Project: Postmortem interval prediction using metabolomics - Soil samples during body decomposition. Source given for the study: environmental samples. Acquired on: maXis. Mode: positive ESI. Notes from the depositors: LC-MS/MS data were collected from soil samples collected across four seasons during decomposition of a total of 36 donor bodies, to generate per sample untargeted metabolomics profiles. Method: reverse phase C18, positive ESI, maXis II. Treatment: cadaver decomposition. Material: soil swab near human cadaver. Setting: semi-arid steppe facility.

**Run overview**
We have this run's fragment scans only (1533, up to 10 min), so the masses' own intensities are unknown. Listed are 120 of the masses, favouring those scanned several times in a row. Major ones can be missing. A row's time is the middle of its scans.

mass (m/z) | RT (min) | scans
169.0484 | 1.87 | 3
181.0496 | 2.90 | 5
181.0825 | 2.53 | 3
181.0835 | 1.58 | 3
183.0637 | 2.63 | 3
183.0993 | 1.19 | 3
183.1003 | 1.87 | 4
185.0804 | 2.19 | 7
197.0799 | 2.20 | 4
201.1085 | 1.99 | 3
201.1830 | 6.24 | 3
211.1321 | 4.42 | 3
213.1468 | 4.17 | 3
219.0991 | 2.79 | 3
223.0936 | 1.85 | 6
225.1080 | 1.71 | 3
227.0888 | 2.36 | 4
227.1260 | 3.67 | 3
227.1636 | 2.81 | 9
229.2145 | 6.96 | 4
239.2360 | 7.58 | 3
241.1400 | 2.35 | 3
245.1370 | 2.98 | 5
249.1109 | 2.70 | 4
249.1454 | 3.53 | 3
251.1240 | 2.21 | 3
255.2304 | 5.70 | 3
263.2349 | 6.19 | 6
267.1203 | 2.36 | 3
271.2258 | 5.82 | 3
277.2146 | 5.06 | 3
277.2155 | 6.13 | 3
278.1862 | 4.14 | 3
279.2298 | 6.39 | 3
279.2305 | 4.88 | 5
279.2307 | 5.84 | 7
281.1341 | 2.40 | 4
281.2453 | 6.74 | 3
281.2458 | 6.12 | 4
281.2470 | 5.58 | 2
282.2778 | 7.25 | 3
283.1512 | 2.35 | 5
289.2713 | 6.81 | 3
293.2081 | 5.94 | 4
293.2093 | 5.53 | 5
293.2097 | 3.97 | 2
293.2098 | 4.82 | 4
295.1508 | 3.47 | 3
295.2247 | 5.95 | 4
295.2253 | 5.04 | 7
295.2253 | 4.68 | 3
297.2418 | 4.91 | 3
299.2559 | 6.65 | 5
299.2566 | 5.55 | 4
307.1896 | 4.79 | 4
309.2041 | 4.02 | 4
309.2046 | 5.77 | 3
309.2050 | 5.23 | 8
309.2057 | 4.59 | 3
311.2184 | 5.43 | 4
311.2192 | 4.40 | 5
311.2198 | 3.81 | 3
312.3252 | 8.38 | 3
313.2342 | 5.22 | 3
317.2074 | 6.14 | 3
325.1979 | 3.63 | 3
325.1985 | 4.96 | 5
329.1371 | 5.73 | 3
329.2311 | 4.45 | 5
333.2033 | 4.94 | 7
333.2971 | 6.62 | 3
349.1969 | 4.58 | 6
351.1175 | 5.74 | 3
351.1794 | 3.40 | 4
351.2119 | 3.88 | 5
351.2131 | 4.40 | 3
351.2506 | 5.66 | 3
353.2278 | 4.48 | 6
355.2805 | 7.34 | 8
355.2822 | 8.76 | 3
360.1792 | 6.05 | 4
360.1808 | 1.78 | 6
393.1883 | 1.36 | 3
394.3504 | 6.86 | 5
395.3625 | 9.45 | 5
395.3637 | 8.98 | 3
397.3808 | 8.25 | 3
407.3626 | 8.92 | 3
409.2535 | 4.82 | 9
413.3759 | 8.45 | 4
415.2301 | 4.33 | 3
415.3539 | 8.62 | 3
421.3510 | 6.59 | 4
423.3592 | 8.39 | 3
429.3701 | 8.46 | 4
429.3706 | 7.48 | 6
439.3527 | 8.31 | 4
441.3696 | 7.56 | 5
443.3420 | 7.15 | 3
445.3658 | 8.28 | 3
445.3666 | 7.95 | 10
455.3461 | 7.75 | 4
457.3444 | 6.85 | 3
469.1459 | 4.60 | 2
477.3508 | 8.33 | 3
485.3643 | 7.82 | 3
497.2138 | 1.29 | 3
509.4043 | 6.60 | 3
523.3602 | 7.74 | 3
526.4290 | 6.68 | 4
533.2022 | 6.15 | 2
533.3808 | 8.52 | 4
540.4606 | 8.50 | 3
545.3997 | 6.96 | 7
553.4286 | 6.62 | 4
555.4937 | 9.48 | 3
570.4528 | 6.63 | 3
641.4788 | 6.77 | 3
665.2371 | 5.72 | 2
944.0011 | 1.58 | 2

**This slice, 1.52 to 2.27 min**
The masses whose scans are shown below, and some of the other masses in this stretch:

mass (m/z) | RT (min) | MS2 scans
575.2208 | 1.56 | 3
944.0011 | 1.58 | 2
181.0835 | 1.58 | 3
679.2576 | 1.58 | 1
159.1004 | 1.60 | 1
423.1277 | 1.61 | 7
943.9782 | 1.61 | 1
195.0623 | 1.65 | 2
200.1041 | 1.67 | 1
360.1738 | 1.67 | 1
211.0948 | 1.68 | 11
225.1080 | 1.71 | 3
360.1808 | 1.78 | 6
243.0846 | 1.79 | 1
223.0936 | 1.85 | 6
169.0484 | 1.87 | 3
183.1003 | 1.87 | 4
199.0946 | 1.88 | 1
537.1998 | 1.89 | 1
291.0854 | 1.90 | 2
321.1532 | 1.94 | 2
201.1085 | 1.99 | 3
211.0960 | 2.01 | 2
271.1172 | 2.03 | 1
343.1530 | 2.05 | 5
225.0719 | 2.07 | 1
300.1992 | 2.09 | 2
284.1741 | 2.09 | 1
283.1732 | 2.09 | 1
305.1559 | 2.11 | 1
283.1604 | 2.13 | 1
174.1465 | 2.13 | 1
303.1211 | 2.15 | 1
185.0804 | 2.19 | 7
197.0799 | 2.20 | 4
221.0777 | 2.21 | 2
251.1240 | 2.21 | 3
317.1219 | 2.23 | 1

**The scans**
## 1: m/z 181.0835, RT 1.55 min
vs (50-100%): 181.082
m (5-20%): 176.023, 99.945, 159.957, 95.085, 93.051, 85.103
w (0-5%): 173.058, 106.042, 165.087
Composition C8H14NaO3+; not identified further. This ion alone may not settle the call.

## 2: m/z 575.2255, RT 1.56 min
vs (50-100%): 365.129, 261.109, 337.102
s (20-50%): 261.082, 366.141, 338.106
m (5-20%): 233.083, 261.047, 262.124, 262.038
Likely formula C31H36O9 ([M+Na]+, ion C31H36NaO9+). This scan alone may not settle the call. Confidence 0.74.
Peak formulas, by exact mass:
337.102 C18H18NaO5+
261.109 C13H18NaO4+
233.083 C13H13O4+

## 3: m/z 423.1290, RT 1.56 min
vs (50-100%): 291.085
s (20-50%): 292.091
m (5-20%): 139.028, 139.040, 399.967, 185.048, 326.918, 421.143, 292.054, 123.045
[M+H]+ of C20H22O10; a weak lead is Oc1ccc(C2Oc3cc(OC4OCC(O)C(O)C4O)cc(O)c3CC2O)cc1O or something close to it. Confidence 0.57. Class: Flavonoids.
Peak formulas, by exact mass:
291.085 C15H15O6+
139.040 C7H7O3+
123.045 C7H7O2+
Chance of each structure for C20H22O10 [M+H]+:
Oc1ccc(C2Oc3cc(OC4OCC(O)C(O)C4O)cc(O)c3CC2O)cc1O, p=0.12
Oc1cc(O)c2c(c1)OC(c1ccc(O)c(O)c1)C(OC1OCC(O)C(O)C1O)C2, p=0.10
OCC1OC(Oc2cc(O)c3c(c2)OC(c2ccc(O)c(O)c2)C(O)C3)C(O)C1O, p=0.10
Oc1cc(OC2OCC(O)C(O)C2O)c2c(c1)OC(c1ccc(O)c(O)c1)C(O)C2, p=0.04
none of these, p=0.64

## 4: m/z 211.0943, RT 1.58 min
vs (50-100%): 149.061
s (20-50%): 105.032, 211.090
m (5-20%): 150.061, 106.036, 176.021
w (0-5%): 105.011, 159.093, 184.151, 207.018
[M+H]+ of C11H14O4, probably 2-(2-Hydroxyethoxy)ethyl benzoate, O=C(OCCOCCO)c1ccccc1. Confidence 0.74. Class: Benzene and substituted derivatives. This scan alone may not settle the call.
Peak formulas, by exact mass:
149.061 C9H9O2+ (*CCOC(=O)c1ccccc1)
105.032 C7H5O+ benzoyl
Chance of each structure for C11H14O4 [M+H]+:
2-(2-Hydroxyethoxy)ethyl benzoate, O=C(OCCOCCO)c1ccccc1, p=0.74
none of these, p=0.26

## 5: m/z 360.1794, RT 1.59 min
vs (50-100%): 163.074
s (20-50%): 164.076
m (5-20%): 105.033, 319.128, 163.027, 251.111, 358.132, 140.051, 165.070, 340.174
[M+NH4]+ of C20H22O5; probably Di(propylene glycol) dibenzoate, CC(COCC(C)OC(=O)c1ccccc1)OC(=O)c1ccccc1 or a near isomer. Confidence 0.73. Class: Benzene and substituted derivatives.
Peak formulas, by exact mass:
165.070 C13H9+
163.074 C10H11O2+
105.033 C7H5O+
Chance of each structure for C20H22O5 [M+NH4]+:
Di(propylene glycol) dibenzoate, CC(COCC(C)OC(=O)c1ccccc1)OC(=O)c1ccccc1, p=0.43
2-(2-benzoyloxypropoxy)propyl benzoate, CC(COC(=O)c1ccccc1)OCC(C)OC(=O)c1ccccc1, p=0.19
2-(1-benzoyloxypropan-2-yloxy)propyl benzoate, CC(COC(=O)c1ccccc1)OC(C)COC(=O)c1ccccc1, p=0.09
3-(3-benzoyloxypropoxy)propyl benzoate, O=C(OCCCOCCCOC(=O)c1ccccc1)c1ccccc1, p=0.06
none of these, p=0.23

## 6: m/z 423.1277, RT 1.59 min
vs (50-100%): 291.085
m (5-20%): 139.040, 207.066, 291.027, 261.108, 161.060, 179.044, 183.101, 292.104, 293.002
Likely formula C20H22O10 ([M+H]+, ion C20H23O10+). Confidence 0.82.
Peak formulas, by exact mass:
291.085 C15H15O6+
207.066 C11H11O4+
183.101 C10H15O3+
161.060 C10H9O2+
139.040 C7H7O3+
Chance of each structure for C20H22O10 [M+H]+:
Oc1cc(O)c2c(c1)OC(c1ccc(O)c(O)c1)C(OC1OCC(O)C(O)C1O)C2, p=0.13
OCC1OC(Oc2cc(O)c3c(c2)OC(c2ccc(O)c(O)c2)C(O)C3)C(O)C1O, p=0.08
Oc1ccc(C2Oc3cc(OC4OCC(O)C(O)C4O)cc(O)c3CC2O)cc1O, p=0.05
none of these, p=0.74

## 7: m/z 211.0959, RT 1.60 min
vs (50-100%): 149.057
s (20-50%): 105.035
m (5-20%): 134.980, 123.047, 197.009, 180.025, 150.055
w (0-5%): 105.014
Composition C11H15O4+; not identified further. This scan alone may not settle the call. Some main peaks are unassigned, so the spectrum may be mixed.

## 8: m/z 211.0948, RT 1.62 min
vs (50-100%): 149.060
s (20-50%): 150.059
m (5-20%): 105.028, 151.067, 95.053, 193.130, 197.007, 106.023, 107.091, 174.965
[M+H]+ of C11H14O4, probably 2-(2-Hydroxyethoxy)ethyl benzoate, O=C(OCCOCCO)c1ccccc1. Confidence 0.75. Class: Benzene and substituted derivatives. This scan alone may not settle the call.
Peak formulas, by exact mass:
149.060 C9H9O2+ (*CCOC(=O)c1ccccc1)
Chance of each structure for C11H14O4 [M+H]+:
2-(2-Hydroxyethoxy)ethyl benzoate, O=C(OCCOCCO)c1ccccc1, p=0.75
none of these, p=0.25

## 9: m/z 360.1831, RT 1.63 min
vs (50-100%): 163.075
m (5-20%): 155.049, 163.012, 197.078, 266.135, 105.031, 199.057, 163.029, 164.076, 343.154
Best ion formula, uncertain: C20H26NO5+. This scan alone may not settle the call. Confidence 0.78.
Peak formulas, by exact mass:
343.154 C20H23O5+
163.075 C10H11O2+
155.049 C11H7O+

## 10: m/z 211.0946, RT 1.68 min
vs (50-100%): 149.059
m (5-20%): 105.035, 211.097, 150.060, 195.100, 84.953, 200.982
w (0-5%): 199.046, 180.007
[M+H]+ of C11H14O4, probably 2-(2-Hydroxyethoxy)ethyl benzoate, O=C(OCCOCCO)c1ccccc1. Confidence 0.74. Class: Benzene and substituted derivatives.
Peak formulas, by exact mass:
211.097 C11H15O4+ precursor
149.059 C9H9O2+ (*CCOC(=O)c1ccccc1)
105.035 C7H5O+ benzoyl
Chance of each structure for C11H14O4 [M+H]+:
2-(2-Hydroxyethoxy)ethyl benzoate, O=C(OCCOCCO)c1ccccc1, p=0.74
none of these, p=0.26

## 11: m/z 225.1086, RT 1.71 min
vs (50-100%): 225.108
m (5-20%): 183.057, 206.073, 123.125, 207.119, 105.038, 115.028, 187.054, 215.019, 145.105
Best ion formula, uncertain: C10H18NaO4+. This scan alone may not settle the call. Some main peaks are unassigned, so the spectrum may be mixed.

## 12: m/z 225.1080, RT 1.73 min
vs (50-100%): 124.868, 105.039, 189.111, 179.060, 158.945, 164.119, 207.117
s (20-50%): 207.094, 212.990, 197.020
Best ion formula, uncertain: C10H18NaO4+. This scan alone may not settle the call.

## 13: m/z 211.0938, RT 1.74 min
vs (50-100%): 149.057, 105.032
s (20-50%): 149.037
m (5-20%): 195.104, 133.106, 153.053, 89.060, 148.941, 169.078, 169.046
Composition C11H15O4+; not identified further. This scan alone may not settle the call. Some main peaks are unassigned, so the spectrum may be mixed.

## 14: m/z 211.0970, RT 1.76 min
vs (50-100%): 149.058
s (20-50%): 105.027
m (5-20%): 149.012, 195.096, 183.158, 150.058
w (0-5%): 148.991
[M+H]+ of C11H14O4, probably 2-(2-Hydroxyethoxy)ethyl benzoate, O=C(OCCOCCO)c1ccccc1. Confidence 0.76. Class: Benzene and substituted derivatives. This scan alone may not settle the call.
Peak formulas, by exact mass:
149.058 C9H9O2+ (*CCOC(=O)c1ccccc1)
Chance of each structure for C11H14O4 [M+H]+:
2-(2-Hydroxyethoxy)ethyl benzoate, O=C(OCCOCCO)c1ccccc1, p=0.76
none of these, p=0.24

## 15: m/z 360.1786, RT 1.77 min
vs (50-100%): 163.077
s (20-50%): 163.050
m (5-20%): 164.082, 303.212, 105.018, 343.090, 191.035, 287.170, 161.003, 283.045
[M+NH4]+ of C20H22O5; probably Di(propylene glycol) dibenzoate, CC(COCC(C)OC(=O)c1ccccc1)OC(=O)c1ccccc1 or a near isomer. Confidence 0.79. Class: Benzene and substituted derivatives. This scan alone may not settle the call.
Peak formulas, by exact mass:
191.035 C10H7O4+
163.077 C10H11O2+
105.018 C3H5O4+
Chance of each structure for C20H22O5 [M+NH4]+:
Di(propylene glycol) dibenzoate, CC(COCC(C)OC(=O)c1ccccc1)OC(=O)c1ccccc1, p=0.46
2-(2-benzoyloxypropoxy)propyl benzoate, CC(COC(=O)c1ccccc1)OCC(C)OC(=O)c1ccccc1, p=0.19
2-(1-benzoyloxypropan-2-yloxy)propyl benzoate, CC(COC(=O)c1ccccc1)OC(C)COC(=O)c1ccccc1, p=0.09
3-(3-benzoyloxypropoxy)propyl benzoate, O=C(OCCCOCCCOC(=O)c1ccccc1)c1ccccc1, p=0.08
none of these, p=0.18

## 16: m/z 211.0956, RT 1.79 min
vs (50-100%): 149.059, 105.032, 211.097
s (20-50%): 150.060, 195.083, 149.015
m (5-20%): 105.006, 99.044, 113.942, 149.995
Composition C11H15O4+; not identified further. This scan alone may not settle the call.

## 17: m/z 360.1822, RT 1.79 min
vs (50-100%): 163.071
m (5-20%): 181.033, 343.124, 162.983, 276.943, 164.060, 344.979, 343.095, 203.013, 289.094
Best ion formula, uncertain: C20H26NO5+. This scan alone may not settle the call. Some main peaks are unassigned, so the spectrum may be mixed.

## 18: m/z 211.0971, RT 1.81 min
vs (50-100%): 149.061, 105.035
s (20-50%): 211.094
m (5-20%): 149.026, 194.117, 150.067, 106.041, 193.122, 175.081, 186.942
[M+H]+ of C11H14O4, probably 2-(2-Hydroxyethoxy)ethyl benzoate, O=C(OCCOCCO)c1ccccc1. Confidence 0.74. Class: Benzene and substituted derivatives.
Peak formulas, by exact mass:
149.061 C9H9O2+ (*CCOC(=O)c1ccccc1)
105.035 C7H5O+ benzoyl
Chance of each structure for C11H14O4 [M+H]+:
2-(2-Hydroxyethoxy)ethyl benzoate, O=C(OCCOCCO)c1ccccc1, p=0.74
none of these, p=0.26

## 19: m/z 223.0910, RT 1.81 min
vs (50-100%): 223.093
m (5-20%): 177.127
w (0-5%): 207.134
Best ion formula, uncertain: C10H16NaO4+. This scan alone may not settle the call.

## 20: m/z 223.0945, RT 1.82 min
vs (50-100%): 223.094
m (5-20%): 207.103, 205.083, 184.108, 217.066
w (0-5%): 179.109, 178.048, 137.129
Best ion formula, uncertain: C10H16NaO4+. This scan alone may not settle the call.

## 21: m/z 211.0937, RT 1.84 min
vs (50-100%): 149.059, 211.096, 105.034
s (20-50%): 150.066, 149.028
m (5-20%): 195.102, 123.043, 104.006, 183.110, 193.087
[M+H]+ of C11H14O4; best candidate, uncertain: 2-(2-Hydroxyethoxy)ethyl benzoate, O=C(OCCOCCO)c1ccccc1. Confidence 0.68. Class: Benzene and substituted derivatives. This scan alone may not settle the call.
Peak formulas, by exact mass:
211.096 C11H15O4+ precursor
193.087 C11H13O3+
149.059 C9H9O2+
123.043 C7H7O2+
105.034 C7H5O+
Chance of each structure for C11H14O4 [M+H]+:
2-(2-Hydroxyethoxy)ethyl benzoate, O=C(OCCOCCO)c1ccccc1, p=0.68
none of these, p=0.32

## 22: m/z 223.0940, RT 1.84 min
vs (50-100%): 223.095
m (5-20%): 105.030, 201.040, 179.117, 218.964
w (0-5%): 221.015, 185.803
Best ion formula, uncertain: C10H16NaO4+. This scan alone may not settle the call.

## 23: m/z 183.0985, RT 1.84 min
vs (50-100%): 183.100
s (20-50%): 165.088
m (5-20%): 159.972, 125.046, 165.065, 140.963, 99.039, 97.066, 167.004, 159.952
Precursor loses H2O to 165.088.

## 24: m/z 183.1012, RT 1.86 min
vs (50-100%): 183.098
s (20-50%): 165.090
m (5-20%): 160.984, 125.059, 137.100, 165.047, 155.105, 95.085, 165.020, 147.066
Precursor loses H2O to 165.090, CO to 155.105.

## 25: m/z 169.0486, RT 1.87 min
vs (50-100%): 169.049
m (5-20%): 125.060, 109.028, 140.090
Likely formula C8H8O4 ([M+H]+, ion C8H9O4+). Confidence 0.88.
Peak formulas, by exact mass:
169.049 C8H9O4+ precursor
125.060 C7H9O2+
109.028 C6H5O2+
Chance of each structure for C8H8O4 [M+H]+:
methyl (E)-2-methyl-3-prop-2-ynoyloxyprop-2-enoate, C#CC(=O)OC=C(C)C(=O)OC, p=0.09
(3-hydroxy-4-methylphenyl) hydrogen carbonate, Cc1ccc(OC(=O)O)cc1O, p=0.07
none of these, p=0.84

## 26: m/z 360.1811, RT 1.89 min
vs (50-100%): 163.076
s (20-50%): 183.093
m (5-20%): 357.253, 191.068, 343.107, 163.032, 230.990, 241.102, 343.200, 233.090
Best ion formula, uncertain: C20H26NO5+. This scan alone may not settle the call. Confidence 0.82.
Peak formulas, by exact mass:
241.102 C19H13+
191.068 C11H11O3+
163.076 C10H11O2+

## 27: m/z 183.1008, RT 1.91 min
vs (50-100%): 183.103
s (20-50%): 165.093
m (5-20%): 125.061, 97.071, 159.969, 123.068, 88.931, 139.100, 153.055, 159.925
Best ion formula, uncertain: C10H15O3+.

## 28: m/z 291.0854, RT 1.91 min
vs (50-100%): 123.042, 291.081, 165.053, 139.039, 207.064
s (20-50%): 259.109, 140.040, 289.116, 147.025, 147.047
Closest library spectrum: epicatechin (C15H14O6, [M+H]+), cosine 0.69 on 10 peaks; too weak to name it.

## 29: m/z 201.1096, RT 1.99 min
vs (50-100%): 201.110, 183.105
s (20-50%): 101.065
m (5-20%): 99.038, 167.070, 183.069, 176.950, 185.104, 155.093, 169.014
Best ion formula, uncertain: C10H17O4+. This scan alone may not settle the call.

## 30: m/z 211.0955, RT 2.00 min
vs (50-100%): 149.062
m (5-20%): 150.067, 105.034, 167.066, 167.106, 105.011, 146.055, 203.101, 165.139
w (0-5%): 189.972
Composition C11H15O4+; not identified further. This scan alone may not settle the call. Some main peaks are unassigned, so the spectrum may be mixed.

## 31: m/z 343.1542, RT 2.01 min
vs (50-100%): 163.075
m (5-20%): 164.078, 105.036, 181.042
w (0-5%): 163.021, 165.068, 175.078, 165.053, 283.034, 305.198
[M+H]+ of C20H22O5; probably Di(propylene glycol) dibenzoate, CC(COCC(C)OC(=O)c1ccccc1)OC(=O)c1ccccc1 or a near isomer. Confidence 0.79. Class: Benzene and substituted derivatives. This scan alone may not settle the call.
Peak formulas, by exact mass:
163.075 C10H11O2+
Chance of each structure for C20H22O5 [M+H]+:
Di(propylene glycol) dibenzoate, CC(COCC(C)OC(=O)c1ccccc1)OC(=O)c1ccccc1, p=0.39
2-(2-benzoyloxypropoxy)propyl benzoate, CC(COC(=O)c1ccccc1)OCC(C)OC(=O)c1ccccc1, p=0.09
3-(3-benzoyloxypropoxy)propyl benzoate, O=C(OCCCOCCCOC(=O)c1ccccc1)c1ccccc1, p=0.08
2-(1-benzoyloxypropan-2-yloxy)propyl benzoate, CC(COC(=O)c1ccccc1)OC(C)COC(=O)c1ccccc1, p=0.07
none of these, p=0.37

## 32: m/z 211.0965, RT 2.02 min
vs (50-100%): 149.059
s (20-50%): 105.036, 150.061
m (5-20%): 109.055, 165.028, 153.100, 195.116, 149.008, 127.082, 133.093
[M+H]+ of C11H14O4; best candidate, uncertain: 2-(2-Hydroxyethoxy)ethyl benzoate, O=C(OCCOCCO)c1ccccc1. Confidence 0.68. Class: Benzene and substituted derivatives. This scan alone may not settle the call.
Peak formulas, by exact mass:
149.059 C9H9O2+
Chance of each structure for C11H14O4 [M+H]+:
2-(2-Hydroxyethoxy)ethyl benzoate, O=C(OCCOCCO)c1ccccc1, p=0.68
none of these, p=0.32

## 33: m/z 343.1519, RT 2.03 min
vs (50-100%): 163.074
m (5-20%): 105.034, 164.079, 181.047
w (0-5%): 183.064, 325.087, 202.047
[M+H]+ of C20H22O5; best candidate, uncertain: Di(propylene glycol) dibenzoate, CC(COCC(C)OC(=O)c1ccccc1)OC(=O)c1ccccc1. This scan alone may not settle the call. Confidence 0.59.
Peak formulas, by exact mass:
183.064 C9H11O4+
181.047 C9H9O4+
163.074 C10H11O2+
105.034 C7H5O+
Chance of each structure for C20H22O5 [M+H]+:
Di(propylene glycol) dibenzoate, CC(COCC(C)OC(=O)c1ccccc1)OC(=O)c1ccccc1, p=0.59
3-(3-benzoyloxypropoxy)propyl benzoate, O=C(OCCCOCCCOC(=O)c1ccccc1)c1ccccc1, p=0.06
2-(2-benzoyloxypropoxy)propyl benzoate, CC(COC(=O)c1ccccc1)OCC(C)OC(=O)c1ccccc1, p=0.05
none of these, p=0.30

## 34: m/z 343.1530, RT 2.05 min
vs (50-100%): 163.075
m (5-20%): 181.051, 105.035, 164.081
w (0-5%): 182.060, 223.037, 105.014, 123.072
[M+H]+ of C20H22O5; best candidate, uncertain: Di(propylene glycol) dibenzoate, CC(COCC(C)OC(=O)c1ccccc1)OC(=O)c1ccccc1. Confidence 0.59. Class: Benzene and substituted derivatives.
Peak formulas, by exact mass:
181.051 C9H9O4+
163.075 C10H11O2+
105.035 C7H5O+
Chance of each structure for C20H22O5 [M+H]+:
Di(propylene glycol) dibenzoate, CC(COCC(C)OC(=O)c1ccccc1)OC(=O)c1ccccc1, p=0.59
2-(2-benzoyloxypropoxy)propyl benzoate, CC(COC(=O)c1ccccc1)OCC(C)OC(=O)c1ccccc1, p=0.11
3-(3-benzoyloxypropoxy)propyl benzoate, O=C(OCCCOCCCOC(=O)c1ccccc1)c1ccccc1, p=0.10
2-(1-benzoyloxypropan-2-yloxy)propyl benzoate, CC(COC(=O)c1ccccc1)OC(C)COC(=O)c1ccccc1, p=0.09
none of these, p=0.11

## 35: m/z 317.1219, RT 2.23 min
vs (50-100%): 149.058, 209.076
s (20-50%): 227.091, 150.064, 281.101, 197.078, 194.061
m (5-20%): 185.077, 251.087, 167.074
Best ion formula, uncertain: C14H21O8+. Possibly formed in the source. Confidence 0.71.
Peak formulas, by exact mass:
281.101 C14H17O6+
227.091 C11H15O5+
149.058 C9H9O2+

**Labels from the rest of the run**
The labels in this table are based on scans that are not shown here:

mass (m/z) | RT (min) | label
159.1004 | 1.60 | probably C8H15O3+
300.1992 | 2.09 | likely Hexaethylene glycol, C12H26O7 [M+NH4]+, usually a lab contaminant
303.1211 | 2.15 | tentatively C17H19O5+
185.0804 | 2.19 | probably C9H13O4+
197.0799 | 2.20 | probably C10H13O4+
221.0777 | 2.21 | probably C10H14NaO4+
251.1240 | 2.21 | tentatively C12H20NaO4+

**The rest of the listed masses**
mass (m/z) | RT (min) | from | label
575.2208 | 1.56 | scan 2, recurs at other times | probably C31H36O9 [M+Na]+ (perhaps background, or a peak's tail)
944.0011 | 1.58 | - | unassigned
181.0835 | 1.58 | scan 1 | probably C8H14NaO3+
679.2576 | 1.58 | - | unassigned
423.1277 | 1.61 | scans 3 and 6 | tentatively Oc1ccc(C2Oc3cc(OC4OCC(O)C(O)C4O)cc(O)c3CC2O)cc1O or an isomer, C20H22O10 [M+H]+
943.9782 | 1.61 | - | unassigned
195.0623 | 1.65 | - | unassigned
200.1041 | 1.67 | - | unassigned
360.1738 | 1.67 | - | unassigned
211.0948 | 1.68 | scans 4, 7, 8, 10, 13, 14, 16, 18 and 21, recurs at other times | likely 2-(2-Hydroxyethoxy)ethyl benzoate, C11H14O4 [M+H]+, usually a lab contaminant (perhaps background, or a peak's tail)
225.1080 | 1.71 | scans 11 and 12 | tentatively C10H18NaO4+ (the spectrum may be mixed)
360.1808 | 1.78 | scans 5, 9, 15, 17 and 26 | likely Di(propylene glycol) dibenzoate or an isomer, C20H22O5 [M+NH4]+, usually a lab contaminant
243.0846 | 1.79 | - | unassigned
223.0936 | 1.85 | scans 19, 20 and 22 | tentatively C10H16NaO4+
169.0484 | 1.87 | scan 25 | probably C8H8O4 [M+H]+
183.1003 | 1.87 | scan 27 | tentatively C10H15O3+
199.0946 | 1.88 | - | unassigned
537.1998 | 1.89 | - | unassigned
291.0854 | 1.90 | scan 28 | unassigned
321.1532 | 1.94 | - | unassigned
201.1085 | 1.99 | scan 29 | tentatively C10H17O4+
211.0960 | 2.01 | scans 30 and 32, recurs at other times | tentatively 2-(2-Hydroxyethoxy)ethyl benzoate, C11H14O4 [M+H]+, usually a lab contaminant (perhaps background, or a peak's tail)
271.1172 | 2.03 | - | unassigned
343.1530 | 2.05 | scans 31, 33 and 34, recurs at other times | likely Di(propylene glycol) dibenzoate or an isomer, C20H22O5 [M+H]+, usually a lab contaminant (perhaps background, or a peak's tail)
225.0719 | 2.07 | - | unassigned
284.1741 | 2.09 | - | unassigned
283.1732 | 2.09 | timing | probably [M+H]+ of the molecule that gives 300.1992 (likely Hexaethylene glycol), usually a lab contaminant
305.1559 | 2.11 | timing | probably [M+Na]+ of the molecule that gives 300.1992 (likely Hexaethylene glycol), usually a lab contaminant
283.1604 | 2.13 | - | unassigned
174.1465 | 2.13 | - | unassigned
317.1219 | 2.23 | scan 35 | tentatively C14H21O8+

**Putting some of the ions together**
- At 2.09 min, 3 masses probably come from one molecule, likely Hexaethylene glycol (C12H26O7), usually a lab contaminant: 300.1992 [M+NH4]+, 283.1732 [M+H]+ and 305.1559 [M+Na]+.